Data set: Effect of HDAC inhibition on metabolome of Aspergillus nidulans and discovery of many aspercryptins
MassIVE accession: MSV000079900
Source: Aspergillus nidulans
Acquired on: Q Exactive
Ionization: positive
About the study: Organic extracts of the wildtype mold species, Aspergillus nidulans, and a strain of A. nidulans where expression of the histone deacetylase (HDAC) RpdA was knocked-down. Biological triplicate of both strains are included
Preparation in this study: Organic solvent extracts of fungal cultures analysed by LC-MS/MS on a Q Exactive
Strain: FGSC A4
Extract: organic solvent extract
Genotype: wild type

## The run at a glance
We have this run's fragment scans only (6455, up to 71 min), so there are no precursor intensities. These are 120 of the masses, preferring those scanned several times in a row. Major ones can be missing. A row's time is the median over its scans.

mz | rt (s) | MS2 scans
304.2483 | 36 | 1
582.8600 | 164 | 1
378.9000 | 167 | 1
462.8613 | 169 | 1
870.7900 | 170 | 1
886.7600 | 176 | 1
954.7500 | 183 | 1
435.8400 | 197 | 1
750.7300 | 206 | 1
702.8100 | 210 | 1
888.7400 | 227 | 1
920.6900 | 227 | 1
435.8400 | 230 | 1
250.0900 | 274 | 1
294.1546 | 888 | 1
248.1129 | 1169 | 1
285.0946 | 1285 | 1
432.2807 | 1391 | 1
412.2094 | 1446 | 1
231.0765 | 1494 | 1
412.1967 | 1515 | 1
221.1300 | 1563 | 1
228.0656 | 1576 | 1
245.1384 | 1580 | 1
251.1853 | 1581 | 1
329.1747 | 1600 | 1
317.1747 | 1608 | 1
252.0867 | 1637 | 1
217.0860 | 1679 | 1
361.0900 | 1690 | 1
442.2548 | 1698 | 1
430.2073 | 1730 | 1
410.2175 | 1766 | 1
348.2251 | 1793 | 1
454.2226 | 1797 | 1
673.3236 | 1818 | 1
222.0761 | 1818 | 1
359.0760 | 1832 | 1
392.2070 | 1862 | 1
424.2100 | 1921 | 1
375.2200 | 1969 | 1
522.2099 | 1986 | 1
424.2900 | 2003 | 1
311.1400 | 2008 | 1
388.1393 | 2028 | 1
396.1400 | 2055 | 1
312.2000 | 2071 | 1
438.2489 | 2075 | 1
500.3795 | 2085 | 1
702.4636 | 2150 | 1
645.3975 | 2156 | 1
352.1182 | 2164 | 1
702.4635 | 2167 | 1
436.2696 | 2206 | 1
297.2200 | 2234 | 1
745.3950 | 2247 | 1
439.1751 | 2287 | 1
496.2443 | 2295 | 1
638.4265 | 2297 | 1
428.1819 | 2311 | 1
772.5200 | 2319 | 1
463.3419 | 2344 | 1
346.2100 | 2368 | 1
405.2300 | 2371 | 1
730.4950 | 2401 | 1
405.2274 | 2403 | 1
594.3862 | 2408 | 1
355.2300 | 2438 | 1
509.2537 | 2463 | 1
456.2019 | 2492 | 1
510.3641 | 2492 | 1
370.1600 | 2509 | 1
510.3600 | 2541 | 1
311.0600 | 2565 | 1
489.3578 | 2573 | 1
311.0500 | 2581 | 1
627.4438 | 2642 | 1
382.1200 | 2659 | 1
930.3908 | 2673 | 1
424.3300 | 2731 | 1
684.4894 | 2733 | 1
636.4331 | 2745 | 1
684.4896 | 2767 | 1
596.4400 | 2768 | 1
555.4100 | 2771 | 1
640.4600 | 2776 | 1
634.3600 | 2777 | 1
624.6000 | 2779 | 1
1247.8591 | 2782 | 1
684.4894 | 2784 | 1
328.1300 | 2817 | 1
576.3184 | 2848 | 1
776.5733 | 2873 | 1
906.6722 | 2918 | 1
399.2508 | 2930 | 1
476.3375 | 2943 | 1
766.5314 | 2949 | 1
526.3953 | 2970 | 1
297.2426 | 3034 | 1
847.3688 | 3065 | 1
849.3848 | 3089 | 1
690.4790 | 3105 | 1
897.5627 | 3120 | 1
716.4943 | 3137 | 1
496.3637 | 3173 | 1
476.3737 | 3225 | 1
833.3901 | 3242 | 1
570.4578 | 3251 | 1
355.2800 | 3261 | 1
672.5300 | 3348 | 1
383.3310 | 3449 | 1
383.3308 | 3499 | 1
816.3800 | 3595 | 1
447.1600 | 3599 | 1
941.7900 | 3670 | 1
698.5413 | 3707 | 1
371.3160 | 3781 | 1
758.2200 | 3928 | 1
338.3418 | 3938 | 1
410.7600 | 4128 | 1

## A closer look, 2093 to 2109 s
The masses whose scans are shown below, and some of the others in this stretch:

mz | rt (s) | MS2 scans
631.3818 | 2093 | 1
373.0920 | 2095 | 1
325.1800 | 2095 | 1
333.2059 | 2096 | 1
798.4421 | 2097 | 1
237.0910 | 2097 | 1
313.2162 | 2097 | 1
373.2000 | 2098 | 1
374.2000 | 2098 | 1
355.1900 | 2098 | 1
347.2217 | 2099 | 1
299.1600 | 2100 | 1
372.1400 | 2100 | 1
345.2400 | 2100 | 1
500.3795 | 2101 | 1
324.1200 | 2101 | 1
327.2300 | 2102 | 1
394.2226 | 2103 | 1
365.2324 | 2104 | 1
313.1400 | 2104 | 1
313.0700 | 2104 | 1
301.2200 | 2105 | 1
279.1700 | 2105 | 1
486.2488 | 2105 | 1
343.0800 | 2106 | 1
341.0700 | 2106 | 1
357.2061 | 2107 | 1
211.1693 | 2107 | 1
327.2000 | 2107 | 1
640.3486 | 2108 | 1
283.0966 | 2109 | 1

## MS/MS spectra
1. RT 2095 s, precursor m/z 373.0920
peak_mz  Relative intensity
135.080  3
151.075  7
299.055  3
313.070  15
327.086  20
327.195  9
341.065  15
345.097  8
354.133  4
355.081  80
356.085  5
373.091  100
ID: C19H17O8+; most likely C19H16O8 as [M+H]+. No structure assigned.
Fragment ions: m/z 151.075 C9H11O2+; m/z 313.070 C17H13O6+ (loss of C2H4O2); m/z 327.086 C18H15O6+ (loss of CH2O2); m/z 341.065 C18H13O7+ (loss of CH4O); m/z 345.097 C18H17O7+ (loss of CO); m/z 355.081 C19H15O7+ (loss of H2O); m/z 373.091 C19H17O8+ precursor

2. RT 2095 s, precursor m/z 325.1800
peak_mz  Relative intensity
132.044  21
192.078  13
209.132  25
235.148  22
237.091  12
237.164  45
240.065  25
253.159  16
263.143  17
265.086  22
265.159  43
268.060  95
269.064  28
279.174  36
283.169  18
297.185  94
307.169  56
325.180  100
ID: Ion formula C21H25O3+; adduct and structure open.
Fragment ions: m/z 192.078 C11H12O3+•; m/z 209.132 C16H17+; m/z 235.148 C18H19+ (loss of C3H6O3); m/z 237.091 C16H13O2+ (loss of C5H12O); m/z 237.164 C18H21+ (loss of C3H4O3); m/z 253.159 C18H21O+ (loss of C3H4O2); m/z 263.143 C19H19O+ (loss of C2H6O2); m/z 265.159 C19H21O+ (loss of C2H4O2); m/z 279.174 C20H23O+ (loss of CH2O2); m/z 283.169 C19H23O2+ (loss of C2H2O); m/z 297.185 C20H25O2+ (loss of CO); m/z 307.169 C21H23O2+ (loss of H2O); m/z 325.180 C21H25O3+ precursor

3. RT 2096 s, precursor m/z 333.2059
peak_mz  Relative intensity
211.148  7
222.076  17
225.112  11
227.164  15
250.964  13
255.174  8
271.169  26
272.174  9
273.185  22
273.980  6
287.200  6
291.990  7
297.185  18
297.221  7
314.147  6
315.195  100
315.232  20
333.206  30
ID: C20H29O4+; most likely C20H28O4 as [M+H]+. No structure assigned.
Chance of each structure for C20H28O4 [M+H]+: Glaucocalyxin A, C=C1C(=O)C23C(O)CC4C(C)(C)C(=O)CCC4(C)C2CCC1C3O (0.14); 19-Norcorticosterone, CC12CC(O)C3C4CCC(=O)C=C4CCC3C1CCC2C(=O)CO (0.10); none of these (0.76)
Fragment ions: m/z 211.148 C16H19+; m/z 225.112 C12H17O4+; m/z 227.164 C13H23O3+; m/z 255.174 C18H23O+ (loss of C2H6O3); m/z 271.169 C18H23O2+ (loss of C2H6O2); m/z 273.185 C18H25O2+ (loss of C2H4O2); m/z 287.200 C19H27O2+ (loss of CH2O2); m/z 297.185 C20H25O2+ (loss of 2 H2O); m/z 315.195 C20H27O3+ (loss of H2O); m/z 333.206 C20H29O4+ precursor

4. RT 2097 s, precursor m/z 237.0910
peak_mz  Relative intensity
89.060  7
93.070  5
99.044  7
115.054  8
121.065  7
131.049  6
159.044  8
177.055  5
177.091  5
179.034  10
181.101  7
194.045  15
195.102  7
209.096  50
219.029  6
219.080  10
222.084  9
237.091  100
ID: Ion formula C16H13O2+; adduct and structure open.
Fragment ions: m/z 99.044 C5H7O2+; m/z 115.054 C9H7+; m/z 121.065 C8H9O+; m/z 131.049 C9H7O+; m/z 159.044 C10H7O2+ (loss of C6H6); m/z 181.101 C14H13+ (loss of C2O2); m/z 209.096 C15H13O+ (loss of CO); m/z 219.080 C16H11O+ (loss of H2O); m/z 237.091 C16H13O2+ precursor

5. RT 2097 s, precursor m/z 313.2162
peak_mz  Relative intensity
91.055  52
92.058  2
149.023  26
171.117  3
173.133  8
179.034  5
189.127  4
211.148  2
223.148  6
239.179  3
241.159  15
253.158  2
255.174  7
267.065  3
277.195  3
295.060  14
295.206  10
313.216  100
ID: Ion formula C21H29O2+; adduct and structure open.
Fragment ions: m/z 91.055 C7H7+; m/z 171.117 C13H15+; m/z 173.133 C13H17+; m/z 189.127 C13H17O+; m/z 211.148 C16H19+; m/z 223.148 C17H19+ (loss of C4H10O2); m/z 239.179 C18H23+ (loss of C3H6O2); m/z 241.159 C17H21O+ (loss of C4H8O); m/z 253.158 C18H21O+ (loss of C3H8O); m/z 255.174 C18H23O+ (loss of C3H6O); m/z 277.195 C21H25+ (loss of 2 H2O); m/z 295.206 C21H27O+ (loss of H2O); m/z 313.216 C21H29O2+ precursor

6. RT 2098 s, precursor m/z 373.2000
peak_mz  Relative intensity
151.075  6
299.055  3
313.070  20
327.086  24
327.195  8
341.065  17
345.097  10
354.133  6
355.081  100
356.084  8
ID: Ion formula probably C22H29O5+. This ion alone may not settle the call. Some main peaks are unassigned, so the spectrum may be mixed.

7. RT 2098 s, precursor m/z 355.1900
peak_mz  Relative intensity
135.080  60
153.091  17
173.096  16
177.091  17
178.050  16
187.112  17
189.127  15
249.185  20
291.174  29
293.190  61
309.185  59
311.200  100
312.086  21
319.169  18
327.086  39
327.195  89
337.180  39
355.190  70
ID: Ion formula C22H27O4+; adduct and structure open.
Fragment ions: m/z 135.080 C9H11O+; m/z 153.091 C9H13O2+; m/z 173.096 C12H13O+; m/z 177.091 C11H13O2+; m/z 187.112 C13H15O+; m/z 189.127 C13H17O+; m/z 291.174 C21H23O+ (loss of CH2O2 + H2O); m/z 293.190 C21H25O+ (loss of CH2O3); m/z 309.185 C21H25O2+ (loss of CH2O2); m/z 311.200 C21H27O2+ (loss of CO2); m/z 319.169 C22H23O2+ (loss of 2 H2O); m/z 327.195 C21H27O3+ (loss of CO); m/z 337.180 C22H25O3+ (loss of H2O); m/z 355.190 C22H27O4+ precursor

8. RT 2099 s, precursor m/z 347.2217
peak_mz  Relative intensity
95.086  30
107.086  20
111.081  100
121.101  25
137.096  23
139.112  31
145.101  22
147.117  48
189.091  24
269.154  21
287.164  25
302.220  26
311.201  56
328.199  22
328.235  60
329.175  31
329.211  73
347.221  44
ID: C21H31O4+; most likely C21H30O4 as [M+H]+. No structure assigned.
Chance of each structure for C21H30O4 [M+H]+: CC1C=C(C=O)CC2C1(C)CCC(C)C2(C)CCC1=CC(=O)OC1O (0.04); CC1=C(C=O)CCC2C1(C)CCC(C)C2(C)CCC1=CC(=O)OC1O (0.04); CC(C)C1CC2OC23C2(C)CCC4=C(COC4=O)C2COC3(C)C1C (0.04); none of these (0.88)
Fragment ions: m/z 95.086 C7H11+; m/z 107.086 C8H11+; m/z 111.081 C7H11O+; m/z 121.101 C9H13+; m/z 137.096 C9H13O+; m/z 139.112 C9H15O+; m/z 145.101 C11H13+; m/z 147.117 C11H15+; m/z 189.091 C12H13O2+; m/z 269.154 C18H21O2+; m/z 287.164 C18H23O3+ (loss of C3H8O); m/z 311.201 C21H27O2+ (loss of 2 H2O); m/z 329.211 C21H29O3+ (loss of H2O); m/z 347.221 C21H31O4+ precursor

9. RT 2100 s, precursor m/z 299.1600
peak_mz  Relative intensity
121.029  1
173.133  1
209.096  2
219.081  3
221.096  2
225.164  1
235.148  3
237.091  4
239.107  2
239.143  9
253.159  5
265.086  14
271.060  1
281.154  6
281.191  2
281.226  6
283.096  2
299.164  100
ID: Fragments with one fitting formula: 173.133 C13H17+. Formula: undetermined. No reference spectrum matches.

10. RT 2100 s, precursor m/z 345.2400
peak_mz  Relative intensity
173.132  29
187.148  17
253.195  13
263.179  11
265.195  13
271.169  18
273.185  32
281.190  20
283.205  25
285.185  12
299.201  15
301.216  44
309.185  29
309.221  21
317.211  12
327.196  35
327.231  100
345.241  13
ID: Losses from the precursor: H2O to 327.231. Formula: undetermined. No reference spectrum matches.

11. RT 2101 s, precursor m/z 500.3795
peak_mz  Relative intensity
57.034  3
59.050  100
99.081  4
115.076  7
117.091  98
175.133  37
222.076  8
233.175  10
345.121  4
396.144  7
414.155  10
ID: Likely PPG (8), CC(O)COC(C)COC(C)COC(C)COC(C)COC(C)COC(C)COC(C)CO (C24H50O9, [M+NH4]+). Likely class: Organooxygen compounds.
Chance of each structure for C24H50O9 [M+NH4]+: PPG (8), CC(O)COC(C)COC(C)COC(C)COC(C)COC(C)COC(C)COC(C)CO (0.71); CC(O)COC(C)COC(C)COC(C)COCC(C)OCC(C)OCC(C)OCC(C)O (0.06); none of these (0.23)
Fragment ions: m/z 59.050 C3H7O+; m/z 115.076 C6H11O2+; m/z 117.091 C6H13O2+; m/z 175.133 C9H19O3+; m/z 233.175 C12H25O4+

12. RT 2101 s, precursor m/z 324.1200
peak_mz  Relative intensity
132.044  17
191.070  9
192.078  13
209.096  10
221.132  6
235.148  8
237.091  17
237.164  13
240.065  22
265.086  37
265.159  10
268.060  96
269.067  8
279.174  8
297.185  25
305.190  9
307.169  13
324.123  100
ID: Reads as calcium adduct ion (CaC11H23N3O4Na+).

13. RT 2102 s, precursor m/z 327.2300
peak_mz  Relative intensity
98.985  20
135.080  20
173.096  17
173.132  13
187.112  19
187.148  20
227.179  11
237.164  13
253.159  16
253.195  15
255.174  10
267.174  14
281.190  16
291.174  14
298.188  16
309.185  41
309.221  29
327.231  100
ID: Losses from the precursor: H2O to 309.221. Fragments with one fitting formula: 173.132 C13H17+. Formula: undetermined. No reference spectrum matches.

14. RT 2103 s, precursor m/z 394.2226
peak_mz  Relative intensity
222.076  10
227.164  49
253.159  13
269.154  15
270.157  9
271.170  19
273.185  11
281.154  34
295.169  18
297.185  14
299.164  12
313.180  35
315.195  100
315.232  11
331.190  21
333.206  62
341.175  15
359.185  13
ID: C21H32NO6+; most likely C21H28O6 as [M+NH4]+. No structure assigned.
Fragment ions: m/z 222.076 C11H12NO4+; m/z 227.164 C13H23O3+; m/z 253.159 C18H21O+; m/z 269.154 C18H21O2+; m/z 271.170 C18H23O2+; m/z 273.185 C18H25O2+; m/z 281.154 C19H21O2+; m/z 295.169 C20H23O2+; m/z 297.185 C20H25O2+; m/z 299.164 C19H23O3+; m/z 313.180 C20H25O3+; m/z 315.195 C20H27O3+ (loss of CH5NO3); m/z 331.190 C20H27O4+ (loss of CH5NO2); m/z 333.206 C20H29O4+ (loss of CH3NO2); m/z 341.175 C21H25O4+ (loss of 2 H2O + NH3); m/z 359.185 C21H27O5+ (loss of H2O + NH3)

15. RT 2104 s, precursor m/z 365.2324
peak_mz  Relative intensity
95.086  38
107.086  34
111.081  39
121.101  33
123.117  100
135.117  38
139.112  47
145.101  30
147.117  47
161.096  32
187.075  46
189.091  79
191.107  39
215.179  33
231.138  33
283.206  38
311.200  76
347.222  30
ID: C21H33O5+; most likely C21H32O5 as [M+H]+. No structure assigned.
Fragment ions: m/z 95.086 C7H11+; m/z 107.086 C8H11+; m/z 111.081 C7H11O+; m/z 121.101 C9H13+; m/z 123.117 C9H15+; m/z 135.117 C10H15+; m/z 139.112 C9H15O+; m/z 145.101 C11H13+; m/z 147.117 C11H15+; m/z 161.096 C11H13O+; m/z 187.075 C12H11O2+; m/z 189.091 C12H13O2+; m/z 191.107 C12H15O2+; m/z 215.179 C16H23+; m/z 231.138 C15H19O2+; m/z 283.206 C20H27O+; m/z 311.200 C21H27O2+ (loss of 3 H2O); m/z 347.222 C21H31O4+ (loss of H2O)

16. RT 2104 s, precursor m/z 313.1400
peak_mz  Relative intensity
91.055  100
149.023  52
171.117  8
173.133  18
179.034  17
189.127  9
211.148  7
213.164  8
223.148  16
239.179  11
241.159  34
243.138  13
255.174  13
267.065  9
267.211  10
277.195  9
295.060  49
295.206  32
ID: Fragments with one fitting formula: 173.133 C13H17+, 171.117 C13H15+, 91.055 C7H7+. Commonly read as 91.055 (benzyl or tropylium), though other structures fit. Formula: undetermined. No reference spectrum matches.

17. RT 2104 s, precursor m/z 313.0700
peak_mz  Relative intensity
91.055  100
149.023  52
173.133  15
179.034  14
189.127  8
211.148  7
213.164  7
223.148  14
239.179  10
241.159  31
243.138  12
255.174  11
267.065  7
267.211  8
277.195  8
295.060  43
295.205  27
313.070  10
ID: C17H13O6+; most likely C17H12O6 as [M+H]+. No structure assigned.
Fragment ions: m/z 91.055 C7H7+; m/z 149.023 C8H5O3+; m/z 179.034 C9H7O4+; m/z 267.065 C16H11O4+ (loss of CH2O2); m/z 295.060 C17H11O5+ (loss of H2O); m/z 313.070 C17H13O6+ precursor

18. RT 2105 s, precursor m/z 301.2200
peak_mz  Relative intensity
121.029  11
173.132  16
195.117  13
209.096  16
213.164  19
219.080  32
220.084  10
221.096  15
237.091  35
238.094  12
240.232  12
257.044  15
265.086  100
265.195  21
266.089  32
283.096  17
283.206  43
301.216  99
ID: Formula: undetermined. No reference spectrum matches.

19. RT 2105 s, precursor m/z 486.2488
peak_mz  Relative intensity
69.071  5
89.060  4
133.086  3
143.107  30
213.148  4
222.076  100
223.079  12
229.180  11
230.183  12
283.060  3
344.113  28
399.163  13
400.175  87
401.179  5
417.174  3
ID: Ion formula probably C27H36NO7+.
Fragment ions: m/z 69.071 C5H9+; m/z 143.107 C8H15O2+; m/z 213.148 C12H21O3+; m/z 222.076 C11H12NO4+; m/z 229.180 C13H25O3+; m/z 344.113 C18H18NO6+; m/z 400.175 C22H26NO6+ (loss of C5H10O)

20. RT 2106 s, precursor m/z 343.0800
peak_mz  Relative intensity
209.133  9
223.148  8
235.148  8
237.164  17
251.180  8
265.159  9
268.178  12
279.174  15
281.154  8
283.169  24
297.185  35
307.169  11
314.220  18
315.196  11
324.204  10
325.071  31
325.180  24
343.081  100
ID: Losses from the precursor: H2O to 325.071. Formula: undetermined. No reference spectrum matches.

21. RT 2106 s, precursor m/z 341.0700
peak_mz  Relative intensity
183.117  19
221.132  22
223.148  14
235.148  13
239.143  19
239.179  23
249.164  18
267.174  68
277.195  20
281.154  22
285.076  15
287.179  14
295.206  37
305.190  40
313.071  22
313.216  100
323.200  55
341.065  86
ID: Formula: undetermined. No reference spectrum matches.

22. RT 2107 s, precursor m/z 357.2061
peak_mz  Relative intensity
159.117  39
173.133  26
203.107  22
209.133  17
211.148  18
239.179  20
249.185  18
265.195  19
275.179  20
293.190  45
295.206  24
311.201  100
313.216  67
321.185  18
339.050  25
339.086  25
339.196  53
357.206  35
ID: Ion formula C22H29O4+; adduct and structure open.
Fragment ions: m/z 159.117 C12H15+; m/z 173.133 C13H17+; m/z 203.107 C13H15O2+; m/z 209.133 C16H17+; m/z 211.148 C16H19+; m/z 239.179 C18H23+; m/z 249.185 C16H25O2+; m/z 265.195 C20H25+ (loss of C2H4O4); m/z 275.179 C21H23+; m/z 293.190 C21H25O+ (loss of CH2O2 + H2O); m/z 295.206 C21H27O+ (loss of CH2O3); m/z 311.201 C21H27O2+ (loss of CH2O2); m/z 313.216 C21H29O2+ (loss of CO2); m/z 321.185 C22H25O2+ (loss of 2 H2O); m/z 339.196 C22H27O3+ (loss of H2O); m/z 357.206 C22H29O4+ precursor

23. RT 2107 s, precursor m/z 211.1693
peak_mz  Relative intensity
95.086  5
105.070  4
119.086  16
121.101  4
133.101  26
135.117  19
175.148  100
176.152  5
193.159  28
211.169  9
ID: C13H23O2+; most likely C13H22O2 as [M+H]+. No structure assigned.
Fragment ions: m/z 95.086 C7H11+; m/z 105.070 C8H9+; m/z 121.101 C9H13+ (loss of C4H10O2); m/z 133.101 C10H13+; m/z 135.117 C10H15+ (loss of C3H8O2); m/z 175.148 C13H19+ (loss of 2 H2O); m/z 193.159 C13H21O+ (loss of H2O); m/z 211.169 C13H23O2+ precursor

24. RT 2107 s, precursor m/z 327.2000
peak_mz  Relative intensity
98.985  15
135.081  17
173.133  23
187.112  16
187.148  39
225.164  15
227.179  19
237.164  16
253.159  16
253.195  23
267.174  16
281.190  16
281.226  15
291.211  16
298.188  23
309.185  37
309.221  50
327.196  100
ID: Reads as calcium adduct ion (CaC17H34NCl+).

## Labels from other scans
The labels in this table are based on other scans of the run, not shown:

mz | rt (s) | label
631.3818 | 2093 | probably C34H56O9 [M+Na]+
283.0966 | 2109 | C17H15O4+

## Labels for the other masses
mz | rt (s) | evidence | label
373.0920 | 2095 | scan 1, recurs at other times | probably C19H16O8 [M+H]+ (perhaps background, or a peak's tail)
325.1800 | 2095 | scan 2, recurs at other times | C21H25O3+ (perhaps background, or a peak's tail)
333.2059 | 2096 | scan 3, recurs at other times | probably C20H28O4 [M+H]+ (perhaps background, or a peak's tail)
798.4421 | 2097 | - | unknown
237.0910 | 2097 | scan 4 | C16H13O2+
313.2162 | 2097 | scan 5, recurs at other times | C21H29O2+ (perhaps background, or a peak's tail)
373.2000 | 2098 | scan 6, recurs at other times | tentatively C22H29O5+ (the spectrum may be mixed) (perhaps background, or a peak's tail)
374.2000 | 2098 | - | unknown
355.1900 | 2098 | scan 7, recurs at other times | C22H27O4+ (perhaps background, or a peak's tail)
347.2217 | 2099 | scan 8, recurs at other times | probably C21H30O4 [M+H]+ (perhaps background, or a peak's tail)
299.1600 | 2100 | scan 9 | unknown
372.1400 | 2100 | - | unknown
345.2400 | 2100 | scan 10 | unknown
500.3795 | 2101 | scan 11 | likely PPG (8), C24H50O9 [M+NH4]+, usually a lab contaminant
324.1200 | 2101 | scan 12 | probably a calcium adduct ion
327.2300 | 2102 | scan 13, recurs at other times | unknown (perhaps background, or a peak's tail)
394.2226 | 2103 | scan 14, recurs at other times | probably C21H28O6 [M+NH4]+ (perhaps background, or a peak's tail)
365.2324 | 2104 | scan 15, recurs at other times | probably C21H32O5 [M+H]+ (perhaps background, or a peak's tail)
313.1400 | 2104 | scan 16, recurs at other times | unknown (perhaps background, or a peak's tail)
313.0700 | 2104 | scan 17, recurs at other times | probably C17H12O6 [M+H]+ (perhaps background, or a peak's tail)
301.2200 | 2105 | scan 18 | unknown
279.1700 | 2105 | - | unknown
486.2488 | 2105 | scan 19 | tentatively C27H36NO7+
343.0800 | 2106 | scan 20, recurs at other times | unknown (perhaps background, or a peak's tail)
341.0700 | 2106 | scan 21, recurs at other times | unknown (perhaps background, or a peak's tail)
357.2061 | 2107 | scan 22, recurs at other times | C22H29O4+ (perhaps background, or a peak's tail)
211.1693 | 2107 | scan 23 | probably C13H22O2 [M+H]+
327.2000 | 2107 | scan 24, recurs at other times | probably a calcium adduct ion (perhaps background, or a peak's tail)
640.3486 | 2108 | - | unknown